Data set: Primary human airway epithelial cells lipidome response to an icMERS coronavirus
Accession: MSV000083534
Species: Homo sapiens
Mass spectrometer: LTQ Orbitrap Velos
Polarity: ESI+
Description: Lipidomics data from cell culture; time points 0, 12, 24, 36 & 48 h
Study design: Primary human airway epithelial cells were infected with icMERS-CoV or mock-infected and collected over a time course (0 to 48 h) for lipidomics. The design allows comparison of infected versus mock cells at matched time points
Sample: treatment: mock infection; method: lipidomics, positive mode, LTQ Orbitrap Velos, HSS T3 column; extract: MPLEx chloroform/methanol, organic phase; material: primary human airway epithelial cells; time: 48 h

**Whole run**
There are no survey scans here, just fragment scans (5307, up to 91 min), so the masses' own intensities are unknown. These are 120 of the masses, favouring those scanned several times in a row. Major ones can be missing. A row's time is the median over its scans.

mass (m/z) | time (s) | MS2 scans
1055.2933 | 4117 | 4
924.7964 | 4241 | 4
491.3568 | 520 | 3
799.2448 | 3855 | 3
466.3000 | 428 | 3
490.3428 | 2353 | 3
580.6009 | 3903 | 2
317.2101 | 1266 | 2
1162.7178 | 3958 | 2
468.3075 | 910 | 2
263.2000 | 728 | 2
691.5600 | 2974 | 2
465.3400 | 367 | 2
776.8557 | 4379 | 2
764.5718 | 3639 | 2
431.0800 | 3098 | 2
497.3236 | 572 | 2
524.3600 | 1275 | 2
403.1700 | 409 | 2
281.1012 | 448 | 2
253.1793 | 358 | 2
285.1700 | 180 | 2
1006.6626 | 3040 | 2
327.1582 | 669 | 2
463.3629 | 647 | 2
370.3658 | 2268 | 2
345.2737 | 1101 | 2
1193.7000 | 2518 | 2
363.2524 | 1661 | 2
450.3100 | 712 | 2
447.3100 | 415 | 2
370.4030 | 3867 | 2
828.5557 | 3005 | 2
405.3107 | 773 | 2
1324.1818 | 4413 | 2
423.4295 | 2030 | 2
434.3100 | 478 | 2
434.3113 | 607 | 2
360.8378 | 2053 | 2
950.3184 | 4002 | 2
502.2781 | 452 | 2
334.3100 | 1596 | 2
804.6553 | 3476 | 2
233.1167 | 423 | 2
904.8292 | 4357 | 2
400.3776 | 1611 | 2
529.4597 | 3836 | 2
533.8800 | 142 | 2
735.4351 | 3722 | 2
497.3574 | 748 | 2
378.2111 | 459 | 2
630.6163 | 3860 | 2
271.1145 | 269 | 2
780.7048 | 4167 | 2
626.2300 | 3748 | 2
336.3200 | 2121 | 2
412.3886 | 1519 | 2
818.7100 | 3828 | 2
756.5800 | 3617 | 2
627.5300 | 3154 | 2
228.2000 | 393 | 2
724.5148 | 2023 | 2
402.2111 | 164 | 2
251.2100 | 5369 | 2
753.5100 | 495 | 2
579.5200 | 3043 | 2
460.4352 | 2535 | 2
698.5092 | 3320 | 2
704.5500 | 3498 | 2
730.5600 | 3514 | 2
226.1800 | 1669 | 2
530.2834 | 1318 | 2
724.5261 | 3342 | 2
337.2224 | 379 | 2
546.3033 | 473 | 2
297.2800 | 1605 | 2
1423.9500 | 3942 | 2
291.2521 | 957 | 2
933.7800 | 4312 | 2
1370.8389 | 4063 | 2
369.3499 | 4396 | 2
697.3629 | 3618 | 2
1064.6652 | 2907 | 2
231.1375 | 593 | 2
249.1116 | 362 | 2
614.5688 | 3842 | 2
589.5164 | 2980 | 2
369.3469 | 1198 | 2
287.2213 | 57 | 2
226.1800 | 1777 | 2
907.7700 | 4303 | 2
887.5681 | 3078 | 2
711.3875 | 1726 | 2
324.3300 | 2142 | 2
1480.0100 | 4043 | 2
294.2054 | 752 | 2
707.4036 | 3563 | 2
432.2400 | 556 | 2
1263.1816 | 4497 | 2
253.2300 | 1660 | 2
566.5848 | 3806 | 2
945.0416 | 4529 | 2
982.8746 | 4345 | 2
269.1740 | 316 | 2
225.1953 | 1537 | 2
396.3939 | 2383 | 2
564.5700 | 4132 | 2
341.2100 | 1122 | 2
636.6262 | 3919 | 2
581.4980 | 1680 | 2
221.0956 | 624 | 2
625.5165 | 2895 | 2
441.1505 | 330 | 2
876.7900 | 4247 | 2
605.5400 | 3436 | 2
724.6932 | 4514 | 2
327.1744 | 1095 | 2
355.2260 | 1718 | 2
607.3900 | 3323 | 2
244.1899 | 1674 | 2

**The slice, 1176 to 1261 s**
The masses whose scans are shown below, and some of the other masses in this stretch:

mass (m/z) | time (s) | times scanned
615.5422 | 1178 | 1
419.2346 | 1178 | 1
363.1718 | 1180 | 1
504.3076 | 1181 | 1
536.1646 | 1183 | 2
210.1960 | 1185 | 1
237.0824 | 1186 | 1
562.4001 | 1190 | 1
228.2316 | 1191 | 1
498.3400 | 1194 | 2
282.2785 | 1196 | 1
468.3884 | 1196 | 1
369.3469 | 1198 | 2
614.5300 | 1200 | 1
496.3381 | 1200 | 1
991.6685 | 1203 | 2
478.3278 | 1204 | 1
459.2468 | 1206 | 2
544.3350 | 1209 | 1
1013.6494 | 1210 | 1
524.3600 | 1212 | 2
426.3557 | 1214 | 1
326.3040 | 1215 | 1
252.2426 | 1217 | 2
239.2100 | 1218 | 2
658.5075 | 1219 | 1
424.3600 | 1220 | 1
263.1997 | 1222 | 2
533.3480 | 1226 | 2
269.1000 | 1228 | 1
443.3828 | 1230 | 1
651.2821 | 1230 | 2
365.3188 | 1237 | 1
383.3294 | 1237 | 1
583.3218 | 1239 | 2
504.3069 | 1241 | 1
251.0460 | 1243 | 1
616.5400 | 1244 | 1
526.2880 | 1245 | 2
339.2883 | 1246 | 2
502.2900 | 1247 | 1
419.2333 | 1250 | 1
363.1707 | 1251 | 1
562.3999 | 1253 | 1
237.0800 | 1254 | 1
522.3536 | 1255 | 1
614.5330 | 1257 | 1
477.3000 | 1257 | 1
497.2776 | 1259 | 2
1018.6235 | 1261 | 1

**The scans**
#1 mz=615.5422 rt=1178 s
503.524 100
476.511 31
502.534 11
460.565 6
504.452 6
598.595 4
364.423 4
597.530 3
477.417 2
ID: Reads as inorganic or metal-containing ion. Estimated probability 0.80.

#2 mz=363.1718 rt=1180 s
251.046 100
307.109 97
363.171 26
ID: Likely formula C20H27O4P ([M+H]+, ion C20H28O4P+). Estimated probability 0.72. Class: Organic phosphoric acids and derivatives.
Structure candidates for C20H27O4P [M+H]+, most likely first:
bis(4-tert-butylphenyl) hydrogen phosphate, CC(C)(C)c1ccc(OP(=O)(O)Oc2ccc(C(C)(C)C)cc2)cc1: 0.28
bis(2-tert-butylphenyl) hydrogen phosphate, CC(C)(C)c1ccccc1OP(=O)(O)Oc1ccccc1C(C)(C)C: 0.08
not listed: 0.64
Annotated peaks:
363.171 C20H28O4P+ (precursor)
307.109 C16H20O4P+ (loss of C4H8)
251.046 C12H12O4P+

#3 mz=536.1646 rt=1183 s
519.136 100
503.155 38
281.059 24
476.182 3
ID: Reads as siloxane background ion. This scan alone may not settle the call. Estimated probability 0.93.

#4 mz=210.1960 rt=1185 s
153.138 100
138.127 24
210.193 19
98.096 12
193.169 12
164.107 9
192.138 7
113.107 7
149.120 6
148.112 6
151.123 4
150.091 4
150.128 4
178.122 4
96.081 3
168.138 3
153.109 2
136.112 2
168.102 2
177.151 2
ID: Likely formula C12H23N3 ([M+H]+, ion C12H24N3+). Estimated probability 0.85.
Annotated peaks:
193.169 C12H21N2+ (loss of NH3)
153.138 C9H17N2+ (loss of C3H7N)
151.123 C9H15N2+ (loss of C3H9N)
138.127 C9H16N+ (loss of C3H8N2)
113.107 C6H13N2+ (loss of C6H11N)
98.096 C6H12N+

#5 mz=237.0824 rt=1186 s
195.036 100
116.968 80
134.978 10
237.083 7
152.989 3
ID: Reads as inorganic or metal-containing ion. Estimated probability 0.93.

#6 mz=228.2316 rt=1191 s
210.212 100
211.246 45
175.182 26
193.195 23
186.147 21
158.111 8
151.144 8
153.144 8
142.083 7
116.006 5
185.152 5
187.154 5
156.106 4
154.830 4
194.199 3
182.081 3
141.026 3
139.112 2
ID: Tentative composition C14H30NO+. Much of the strong signal is not assigned to this ion.

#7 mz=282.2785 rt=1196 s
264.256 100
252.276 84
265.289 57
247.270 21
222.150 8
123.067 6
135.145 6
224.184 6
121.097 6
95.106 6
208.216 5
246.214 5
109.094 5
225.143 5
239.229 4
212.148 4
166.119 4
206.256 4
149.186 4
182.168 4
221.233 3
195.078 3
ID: The ion is C18H36NO+. This scan alone may not settle the call. Much of the strong signal is not assigned to this ion.

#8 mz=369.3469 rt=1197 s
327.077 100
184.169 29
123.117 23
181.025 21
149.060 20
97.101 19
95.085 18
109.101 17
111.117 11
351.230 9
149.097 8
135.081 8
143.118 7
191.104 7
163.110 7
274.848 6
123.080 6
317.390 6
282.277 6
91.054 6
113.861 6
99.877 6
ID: Fragments with one fitting formula: 143.118 C7H15N2O+, 123.117 C9H15+, 111.117 C8H15+, 109.101 C8H13+, 97.101 C7H13+, 95.085 C7H11+, 91.054 C7H7+.

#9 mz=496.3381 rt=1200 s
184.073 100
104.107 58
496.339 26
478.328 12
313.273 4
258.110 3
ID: Fragments are those of a lysophosphatidylcholine. Mass fits LPC 16:0, C24H50NO7P, as [M+H]+. Branching and the place of the chain on the backbone are not determined.
Annotated peaks:
496.339 C24H51NO7P+ (precursor)
478.328 C24H49NO6P+ (loss of H2O)
184.073 C5H15NO4P+
104.107 C5H14NO+

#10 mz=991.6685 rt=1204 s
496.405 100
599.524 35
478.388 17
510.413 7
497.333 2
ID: Comes out with scan 9, and together they fit one molecule, C24H50NO7P, as [M+H]+ there and [2M+H]+ here. So this ion is probably C48H101N2O14P2+.
Annotated peaks:
510.413 C30H56NO5+
478.388 C29H52NO4+

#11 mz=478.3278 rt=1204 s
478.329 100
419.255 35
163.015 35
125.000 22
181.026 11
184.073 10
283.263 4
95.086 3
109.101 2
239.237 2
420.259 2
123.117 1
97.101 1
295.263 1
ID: Probably LPC O-16:2, C24H48NO6P, as [M+H]+. Estimated probability 0.72.
Annotated peaks:
478.329 C24H49NO6P+ (precursor)
419.255 C21H40O6P+ (loss of C3H9N)
283.263 C18H35O2+
239.237 C16H31O+
184.073 C5H15NO4P+
181.026 C5H10O5P+
163.015 C5H8O4P+
125.000 C2H6O4P+
109.101 C8H13+
95.086 C7H11+

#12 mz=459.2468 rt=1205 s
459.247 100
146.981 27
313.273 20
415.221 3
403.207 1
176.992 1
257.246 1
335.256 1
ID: [M+Na]+ of C21H41O7P; a weak lead is C=COP(=O)(O)OCC(O)COC(=O)CCCCCCCCCCCCCCC or something close to it. Estimated probability 0.51. Class: Glycerophospholipids.
Structure candidates for C21H41O7P [M+Na]+, most likely first:
C=COP(=O)(O)OCC(O)COC(=O)CCCCCCCCCCCCCCC: 0.25
CCCCCCCCCCCCCCCC(=O)OCC(O)COP1(=O)OCCO1 (in silico): 0.10
not listed: 0.65
Annotated peaks:
459.247 C21H41NaO7P+ (precursor)
415.221 C19H37NaO6P+ (loss of C2H4O)
313.273 C19H37O3+
146.981 C2H5NaO4P+

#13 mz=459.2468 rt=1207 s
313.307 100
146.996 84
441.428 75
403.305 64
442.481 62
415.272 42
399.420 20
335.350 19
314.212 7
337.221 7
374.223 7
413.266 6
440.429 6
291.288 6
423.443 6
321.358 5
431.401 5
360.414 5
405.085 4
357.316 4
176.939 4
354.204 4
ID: Tentative composition C21H41NaO7P+. This scan alone may not settle the call.

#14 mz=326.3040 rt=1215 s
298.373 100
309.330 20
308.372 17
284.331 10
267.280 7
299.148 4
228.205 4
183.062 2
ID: Tentative composition C20H40NO2+. Much of the strong signal is not assigned to this ion.

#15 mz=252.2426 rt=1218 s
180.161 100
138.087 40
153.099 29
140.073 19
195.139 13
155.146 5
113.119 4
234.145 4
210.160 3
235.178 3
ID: The ion is C15H30N3+. This scan alone may not settle the call. Much of the strong signal is not assigned to this ion.

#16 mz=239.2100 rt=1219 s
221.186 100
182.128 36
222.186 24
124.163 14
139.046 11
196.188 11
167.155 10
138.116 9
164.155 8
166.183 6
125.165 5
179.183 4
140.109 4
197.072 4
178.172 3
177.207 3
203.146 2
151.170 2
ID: The ion is C14H27N2O+. This scan alone may not settle the call. Much of the strong signal is not assigned to this ion.

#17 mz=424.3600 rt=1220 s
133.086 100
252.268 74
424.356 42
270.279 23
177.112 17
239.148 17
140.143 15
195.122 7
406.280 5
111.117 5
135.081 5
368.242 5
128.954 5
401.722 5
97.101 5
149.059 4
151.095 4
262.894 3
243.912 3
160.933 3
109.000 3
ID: [M+NH4]+ of C22H46O6; probably Laureth-5, CCCCCCCCCCCCOCCOCCOCCOCCOCCO or a near isomer. Estimated probability 0.73. Class: Organooxygen compounds.
Annotated peaks:
239.148 C10H23O6+
195.122 C8H19O5+
151.095 C6H15O4+
111.117 C8H15+
97.101 C7H13+

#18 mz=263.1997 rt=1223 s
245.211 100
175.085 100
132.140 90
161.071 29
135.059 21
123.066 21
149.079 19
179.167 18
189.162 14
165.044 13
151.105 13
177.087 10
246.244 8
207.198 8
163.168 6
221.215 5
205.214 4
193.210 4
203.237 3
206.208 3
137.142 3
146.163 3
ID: The ion is C17H27O2+. This scan alone may not settle the call. Much of the strong signal is not assigned to this ion.

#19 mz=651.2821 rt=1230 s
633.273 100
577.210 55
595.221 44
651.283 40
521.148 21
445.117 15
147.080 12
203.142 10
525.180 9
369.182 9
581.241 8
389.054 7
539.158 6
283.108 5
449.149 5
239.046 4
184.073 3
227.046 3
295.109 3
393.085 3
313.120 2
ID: Precursor loses H2O to 633.273, C4H8 to 595.221. Tentative formulas, best first: C40H40N2NaO5+ 0.60. Top candidate: [M+Na]+ of C40H40N2O5. If C40H40N2NaO5+: peaks explained: 633.273 C40H38N2NaO4+, 595.221 C36H32N2NaO5+, 577.210 C36H30N2NaO4+, 539.158 C32H24N2NaO5+, 521.148 C32H22N2NaO4+, 203.142 C14H19O+, 147.080 C10H11O+.

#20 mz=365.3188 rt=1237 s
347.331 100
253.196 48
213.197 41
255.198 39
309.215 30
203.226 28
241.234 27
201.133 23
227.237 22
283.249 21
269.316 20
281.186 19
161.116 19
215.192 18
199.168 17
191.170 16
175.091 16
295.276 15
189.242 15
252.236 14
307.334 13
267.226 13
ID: Tentative composition C27H41+. This scan alone may not settle the call. Much of the strong signal is not assigned to this ion.

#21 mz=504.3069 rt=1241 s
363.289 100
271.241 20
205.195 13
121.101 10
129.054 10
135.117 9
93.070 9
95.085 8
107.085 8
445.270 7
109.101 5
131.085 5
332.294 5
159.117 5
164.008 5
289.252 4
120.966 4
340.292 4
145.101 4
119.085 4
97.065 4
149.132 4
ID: Level 3: LPE 20:3 | C25H46NO7P | [M+H]+. The chain is known only by its carbons and double bonds.
Annotated peaks:
445.270 C23H42O6P+ (loss of C2H5NO)
363.289 C23H39O3+
332.294 C22H38NO+
289.252 C20H33O+
271.241 C20H31+
205.195 C15H25+
159.117 C12H15+
135.117 C10H15+
131.085 C10H11+
129.054 C6H9O3+
121.101 C9H13+
109.101 C8H13+
107.085 C8H11+
95.085 C7H11+
93.070 C7H9+

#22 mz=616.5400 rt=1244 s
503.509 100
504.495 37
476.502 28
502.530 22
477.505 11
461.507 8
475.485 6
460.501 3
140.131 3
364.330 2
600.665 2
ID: Reads as inorganic or metal-containing ion. Estimated probability 0.80.

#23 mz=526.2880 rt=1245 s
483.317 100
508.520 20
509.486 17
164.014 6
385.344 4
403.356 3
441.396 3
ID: Appears at about the same time as scan 21, and the two masses fit one molecule, C25H46NO7P, as [M+H]+ there and [M+Na]+ here. The ion is then C25H46NNaO7P+.

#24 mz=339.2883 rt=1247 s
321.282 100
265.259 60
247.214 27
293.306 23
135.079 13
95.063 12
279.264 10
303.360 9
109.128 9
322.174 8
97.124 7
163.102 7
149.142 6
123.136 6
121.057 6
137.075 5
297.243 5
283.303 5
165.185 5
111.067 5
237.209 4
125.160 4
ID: Tentative composition C21H39O3+. Much of the strong signal is not assigned to this ion.

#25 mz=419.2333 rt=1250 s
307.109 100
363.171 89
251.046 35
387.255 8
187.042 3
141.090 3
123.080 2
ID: [M+H]+ of C24H35O4P; a weak lead is CC(C)(C)c1ccc(OP(=O)(O)Oc2ccccc2C(C)(C)C)c(C(C)(C)C)c1 or something close to it. Estimated probability 0.50. Class: Organic phosphoric acids and derivatives.
Structure candidates for C24H35O4P [M+H]+, most likely first:
CC(C)(C)c1ccc(OP(=O)(O)Oc2ccccc2C(C)(C)C)c(C(C)(C)C)c1: 0.17
CC(C)(C)c1ccc(OP(=O)(O)Oc2ccc(C(C)(C)C)cc2C(C)(C)C)cc1 (in silico): 0.05
not listed: 0.78
Annotated peaks:
363.171 C20H28O4P+ (loss of C4H8)
307.109 C16H20O4P+
251.046 C12H12O4P+

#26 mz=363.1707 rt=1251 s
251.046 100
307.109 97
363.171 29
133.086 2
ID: Likely formula C20H27O4P ([M+H]+, ion C20H28O4P+). Estimated probability 0.72.
Structure candidates for C20H27O4P [M+H]+, most likely first:
bis(4-tert-butylphenyl) hydrogen phosphate, CC(C)(C)c1ccc(OP(=O)(O)Oc2ccc(C(C)(C)C)cc2)cc1: 0.28
bis(2-tert-butylphenyl) hydrogen phosphate, CC(C)(C)c1ccccc1OP(=O)(O)Oc1ccccc1C(C)(C)C: 0.08
not listed: 0.64
Annotated peaks:
363.171 C20H28O4P+ (precursor)
307.109 C16H20O4P+ (loss of C4H8)
251.046 C12H12O4P+

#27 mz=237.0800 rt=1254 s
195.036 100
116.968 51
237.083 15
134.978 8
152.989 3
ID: Reads as inorganic or metal-containing ion. Estimated probability 0.93.

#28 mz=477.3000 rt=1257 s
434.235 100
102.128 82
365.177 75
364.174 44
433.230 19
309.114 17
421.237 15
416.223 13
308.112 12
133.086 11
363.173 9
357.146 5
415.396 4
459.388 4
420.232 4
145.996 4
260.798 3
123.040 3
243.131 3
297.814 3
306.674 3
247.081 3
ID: Precursor loses C4H8 to 421.237. Fragments with one fitting formula: 133.086 C6H13O3+, 102.128 C6H16N+.

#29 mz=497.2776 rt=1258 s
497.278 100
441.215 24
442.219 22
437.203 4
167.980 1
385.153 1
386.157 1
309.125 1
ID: The ion is C28H43NaO4P+. Another ion of the same compound would help confirm this.

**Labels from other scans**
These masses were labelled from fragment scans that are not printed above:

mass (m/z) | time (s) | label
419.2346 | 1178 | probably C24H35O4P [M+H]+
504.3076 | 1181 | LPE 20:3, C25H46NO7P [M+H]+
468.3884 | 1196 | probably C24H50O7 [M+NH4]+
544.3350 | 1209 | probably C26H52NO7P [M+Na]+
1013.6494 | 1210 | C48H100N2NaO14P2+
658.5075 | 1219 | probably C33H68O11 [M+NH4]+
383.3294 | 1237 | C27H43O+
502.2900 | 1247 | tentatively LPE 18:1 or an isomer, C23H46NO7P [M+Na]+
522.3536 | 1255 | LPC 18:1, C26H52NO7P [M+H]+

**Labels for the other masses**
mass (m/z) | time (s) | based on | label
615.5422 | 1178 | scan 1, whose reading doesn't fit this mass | unassigned
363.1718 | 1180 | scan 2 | probably C20H27O4P [M+H]+
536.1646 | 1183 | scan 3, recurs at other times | probably a siloxane background ion (perhaps background, or a peak's tail)
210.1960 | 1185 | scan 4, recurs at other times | probably C12H23N3 [M+H]+ (perhaps background, or a peak's tail)
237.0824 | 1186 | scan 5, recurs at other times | probably an inorganic or metal-containing ion (perhaps background, or a peak's tail)
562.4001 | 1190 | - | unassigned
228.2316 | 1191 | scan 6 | tentatively C14H30NO+ (the spectrum may be mixed)
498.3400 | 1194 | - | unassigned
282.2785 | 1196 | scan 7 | probably C18H36NO+ (the spectrum may be mixed)
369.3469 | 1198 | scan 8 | unassigned
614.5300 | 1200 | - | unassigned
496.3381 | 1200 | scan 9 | LPC 16:0, C24H50NO7P [M+H]+
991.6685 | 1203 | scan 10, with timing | probably [2M+H]+ of the molecule that gives 496.3381 (LPC 16:0)
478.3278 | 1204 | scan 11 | likely LPC O-16:2, C24H48NO6P [M+H]+
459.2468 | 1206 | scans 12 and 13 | tentatively C=COP(=O)(O)OCC(O)COC(=O)CCCCCCCCCCCCCCC or an isomer, C21H41O7P [M+Na]+
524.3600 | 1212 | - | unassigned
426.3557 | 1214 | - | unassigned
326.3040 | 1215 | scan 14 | tentatively C20H40NO2+ (the spectrum may be mixed)
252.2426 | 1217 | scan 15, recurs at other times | probably C15H30N3+ (the spectrum may be mixed) (perhaps background, or a peak's tail)
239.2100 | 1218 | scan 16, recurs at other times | probably C14H27N2O+ (the spectrum may be mixed) (perhaps background, or a peak's tail)
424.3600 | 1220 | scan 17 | likely Laureth-5 or an isomer, C22H46O6 [M+NH4]+, usually a lab contaminant
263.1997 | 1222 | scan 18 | probably C17H27O2+ (the spectrum may be mixed)
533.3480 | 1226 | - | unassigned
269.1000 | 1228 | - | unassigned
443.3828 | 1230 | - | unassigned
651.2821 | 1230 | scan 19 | unassigned
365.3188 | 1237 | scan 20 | tentatively C27H41+ (the spectrum may be mixed)
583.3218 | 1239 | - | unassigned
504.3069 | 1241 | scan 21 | LPE 20:3, C25H46NO7P [M+H]+
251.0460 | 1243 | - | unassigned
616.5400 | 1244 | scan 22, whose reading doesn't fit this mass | unassigned
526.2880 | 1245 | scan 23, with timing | probably [M+Na]+ of the molecule that gives 504.3069 (LPE 20:3)
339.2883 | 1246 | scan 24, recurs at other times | tentatively C21H39O3+ (the spectrum may be mixed) (perhaps background, or a peak's tail)
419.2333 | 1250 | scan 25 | tentatively CC(C)(C)c1ccc(OP(=O)(O)Oc2ccccc2C(C)(C)C)c(C(C)(C)C)c1 or an isomer, C24H35O4P [M+H]+, usually a lab contaminant
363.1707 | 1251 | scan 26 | probably C20H27O4P [M+H]+
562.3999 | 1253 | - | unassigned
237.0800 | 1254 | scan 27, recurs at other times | probably an inorganic or metal-containing ion (perhaps background, or a peak's tail)
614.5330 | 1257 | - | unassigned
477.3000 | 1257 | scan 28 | unassigned
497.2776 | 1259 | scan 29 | probably C28H43NaO4P+
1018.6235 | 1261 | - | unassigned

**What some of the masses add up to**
- At 1200 s, 2 masses probably come from one molecule, LPC 16:0 (C24H50NO7P): 496.3381 [M+H]+ and 991.6685 [2M+H]+.
- At 1241 s, 2 masses probably come from one molecule, LPE 20:3 (C25H46NO7P): 504.3069 [M+H]+ and 526.2880 [M+Na]+.